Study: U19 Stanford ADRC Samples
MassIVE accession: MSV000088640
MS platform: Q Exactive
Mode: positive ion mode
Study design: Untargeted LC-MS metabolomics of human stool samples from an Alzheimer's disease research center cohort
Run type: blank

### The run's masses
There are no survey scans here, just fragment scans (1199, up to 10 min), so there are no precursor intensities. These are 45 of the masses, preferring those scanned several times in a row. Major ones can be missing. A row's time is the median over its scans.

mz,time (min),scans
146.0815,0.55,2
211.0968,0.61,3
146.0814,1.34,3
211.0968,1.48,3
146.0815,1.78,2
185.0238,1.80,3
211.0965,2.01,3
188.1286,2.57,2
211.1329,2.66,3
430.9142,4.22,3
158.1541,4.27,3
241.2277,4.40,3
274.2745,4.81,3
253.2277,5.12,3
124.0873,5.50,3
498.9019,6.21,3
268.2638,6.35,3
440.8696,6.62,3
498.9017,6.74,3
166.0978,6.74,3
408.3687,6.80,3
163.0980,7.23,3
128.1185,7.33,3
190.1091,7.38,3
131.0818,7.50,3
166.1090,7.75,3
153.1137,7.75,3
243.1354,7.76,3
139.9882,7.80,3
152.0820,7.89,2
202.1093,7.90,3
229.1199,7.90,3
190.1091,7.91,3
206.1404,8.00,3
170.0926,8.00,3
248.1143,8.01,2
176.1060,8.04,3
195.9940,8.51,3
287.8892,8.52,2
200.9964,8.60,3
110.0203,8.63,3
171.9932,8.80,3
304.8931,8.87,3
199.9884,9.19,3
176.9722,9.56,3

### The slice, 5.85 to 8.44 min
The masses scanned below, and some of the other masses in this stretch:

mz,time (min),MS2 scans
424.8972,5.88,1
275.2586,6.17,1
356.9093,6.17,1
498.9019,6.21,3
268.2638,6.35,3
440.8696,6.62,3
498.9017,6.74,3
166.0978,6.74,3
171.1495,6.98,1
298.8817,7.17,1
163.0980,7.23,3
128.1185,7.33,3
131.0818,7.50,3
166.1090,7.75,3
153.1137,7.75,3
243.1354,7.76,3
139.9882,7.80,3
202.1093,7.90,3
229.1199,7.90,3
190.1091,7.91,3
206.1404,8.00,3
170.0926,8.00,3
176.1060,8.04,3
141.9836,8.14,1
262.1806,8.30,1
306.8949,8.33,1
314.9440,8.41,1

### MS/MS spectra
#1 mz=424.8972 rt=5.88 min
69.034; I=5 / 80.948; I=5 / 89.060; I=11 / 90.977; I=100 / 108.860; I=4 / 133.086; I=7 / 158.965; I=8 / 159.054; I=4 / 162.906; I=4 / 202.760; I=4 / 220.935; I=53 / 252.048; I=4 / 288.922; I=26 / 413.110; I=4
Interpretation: Low-mass fragments fit 133.086 C6H13O3+, 89.060 C4H9O2+.

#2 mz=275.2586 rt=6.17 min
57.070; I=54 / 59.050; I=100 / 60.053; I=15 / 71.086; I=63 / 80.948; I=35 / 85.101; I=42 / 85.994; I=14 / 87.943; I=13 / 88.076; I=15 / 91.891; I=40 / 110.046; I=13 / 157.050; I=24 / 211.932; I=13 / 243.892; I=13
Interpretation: Likely 2-(2-dodecoxyethoxy)ethanol, CCCCCCCCCCCCOCCOCCO or a close isomer (C16H34O3, [M+H]+). Confidence 0.73. Class: Organooxygen compounds. This scan alone may not settle the call.
Peak formulas, by exact mass:
- 57.070 = C4H9+
- 59.050 = C3H7O+
- 71.086 = C5H11+
- 85.101 = C6H13+ (loss of C10H22O3)

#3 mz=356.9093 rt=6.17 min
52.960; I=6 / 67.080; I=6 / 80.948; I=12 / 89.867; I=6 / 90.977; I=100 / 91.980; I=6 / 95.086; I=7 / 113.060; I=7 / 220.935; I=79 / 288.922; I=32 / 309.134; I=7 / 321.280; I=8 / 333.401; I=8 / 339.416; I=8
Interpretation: Low-mass fragments fit 113.060 C6H9O2+, 95.086 C7H11+.

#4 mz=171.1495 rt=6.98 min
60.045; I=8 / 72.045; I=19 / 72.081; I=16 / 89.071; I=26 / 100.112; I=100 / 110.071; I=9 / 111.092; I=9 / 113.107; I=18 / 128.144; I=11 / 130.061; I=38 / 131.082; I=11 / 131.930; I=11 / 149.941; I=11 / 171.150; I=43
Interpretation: Likely formula C9H18N2O ([M+H]+, ion C9H19N2O+). Confidence 0.84.
Ranked candidates for C9H18N2O [M+H]+:
- 2-amino-N-cyclohexylpropanamide, CC(N)C(=O)NC1CCCCC1 16%
- not listed 84%
Peak formulas, by exact mass:
- 60.045 = C2H6NO+ (loss of C7H13N)
- 72.045 = C3H6NO+ (loss of C6H13N)
- 72.081 = C4H10N+ (loss of C5H9NO)
- 89.071 = C3H9N2O+ (loss of C6H10)
- 100.112 = C6H14N+ (loss of C3H5NO)
- 111.092 = C6H11N2+ (loss of C3H8O)
- 113.107 = C6H13N2+ (loss of C3H6O)
- 128.144 = C8H18N+ (loss of HNCO)
- 171.150 = C9H19N2O+ precursor

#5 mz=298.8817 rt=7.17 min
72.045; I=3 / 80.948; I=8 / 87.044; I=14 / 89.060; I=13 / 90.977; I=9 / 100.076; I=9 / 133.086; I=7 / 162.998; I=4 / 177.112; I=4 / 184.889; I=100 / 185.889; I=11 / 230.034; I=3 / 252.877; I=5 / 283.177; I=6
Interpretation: Reads as inorganic or metal-containing ion. Confidence 0.80.

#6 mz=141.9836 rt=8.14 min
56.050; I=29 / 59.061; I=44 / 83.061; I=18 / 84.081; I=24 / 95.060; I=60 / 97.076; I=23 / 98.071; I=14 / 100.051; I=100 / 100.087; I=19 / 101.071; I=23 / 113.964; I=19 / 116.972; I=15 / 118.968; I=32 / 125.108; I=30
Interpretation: No confident match or formula.

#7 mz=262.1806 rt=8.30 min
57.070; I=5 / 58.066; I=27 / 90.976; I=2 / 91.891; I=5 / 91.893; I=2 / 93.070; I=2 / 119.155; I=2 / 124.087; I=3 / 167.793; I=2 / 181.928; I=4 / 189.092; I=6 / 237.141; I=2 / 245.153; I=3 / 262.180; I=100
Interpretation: Best ion formula, uncertain: C16H24NO2+. Confidence 0.64.
Ranked candidates for C16H23NO2 [M+H]+:
- (2,2,6,6-tetramethylpiperidin-4-yl) benzoate, CC1(C)CC(OC(=O)c2ccccc2)CC(C)(C)N1 14%
- not listed 86%
Peak formulas, by exact mass:
- 57.070 = C4H9+
- 58.066 = C3H8N+
- 93.070 = C7H9+ (loss of C9H15NO2)
- 189.092 = C12H13O2+ (loss of C4H11N)
- 245.153 = C16H21O2+ (loss of NH3)
- 262.180 = C16H24NO2+ precursor

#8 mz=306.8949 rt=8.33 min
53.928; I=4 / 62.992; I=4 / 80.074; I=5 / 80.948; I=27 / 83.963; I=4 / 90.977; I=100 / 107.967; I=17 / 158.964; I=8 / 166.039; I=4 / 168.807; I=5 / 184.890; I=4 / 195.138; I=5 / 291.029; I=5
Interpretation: Reads as inorganic or metal-containing ion. Confidence 0.80.

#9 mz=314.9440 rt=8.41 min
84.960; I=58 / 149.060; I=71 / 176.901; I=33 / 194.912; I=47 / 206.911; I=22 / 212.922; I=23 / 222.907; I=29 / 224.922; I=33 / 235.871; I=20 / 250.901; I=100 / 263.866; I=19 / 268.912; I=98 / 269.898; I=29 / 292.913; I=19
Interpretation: Reads as inorganic or metal-containing ion. Confidence 0.80.

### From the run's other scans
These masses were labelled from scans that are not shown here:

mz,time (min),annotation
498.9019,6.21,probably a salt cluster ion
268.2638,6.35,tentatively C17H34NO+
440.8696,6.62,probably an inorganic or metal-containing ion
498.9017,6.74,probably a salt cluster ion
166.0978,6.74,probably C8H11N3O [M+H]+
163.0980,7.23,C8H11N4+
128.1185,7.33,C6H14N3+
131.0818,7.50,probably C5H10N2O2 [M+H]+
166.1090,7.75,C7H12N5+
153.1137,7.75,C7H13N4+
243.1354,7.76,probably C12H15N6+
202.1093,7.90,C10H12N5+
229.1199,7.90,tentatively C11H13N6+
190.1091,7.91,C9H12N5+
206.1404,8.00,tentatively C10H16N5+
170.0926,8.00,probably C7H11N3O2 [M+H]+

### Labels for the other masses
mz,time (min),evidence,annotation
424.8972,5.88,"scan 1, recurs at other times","no label (perhaps background, or a peak's tail)"
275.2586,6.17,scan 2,"likely 2-(2-dodecoxyethoxy)ethanol or an isomer, C16H34O3 [M+H]+, usually a lab contaminant"
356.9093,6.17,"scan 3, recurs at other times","no label (perhaps background, or a peak's tail)"
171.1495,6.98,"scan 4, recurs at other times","probably C9H18N2O [M+H]+ (perhaps background, or a peak's tail)"
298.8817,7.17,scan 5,probably an inorganic or metal-containing ion
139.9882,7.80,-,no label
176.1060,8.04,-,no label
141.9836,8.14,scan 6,no label
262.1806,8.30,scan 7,tentatively C16H24NO2+
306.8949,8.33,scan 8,probably an inorganic or metal-containing ion
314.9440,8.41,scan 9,probably an inorganic or metal-containing ion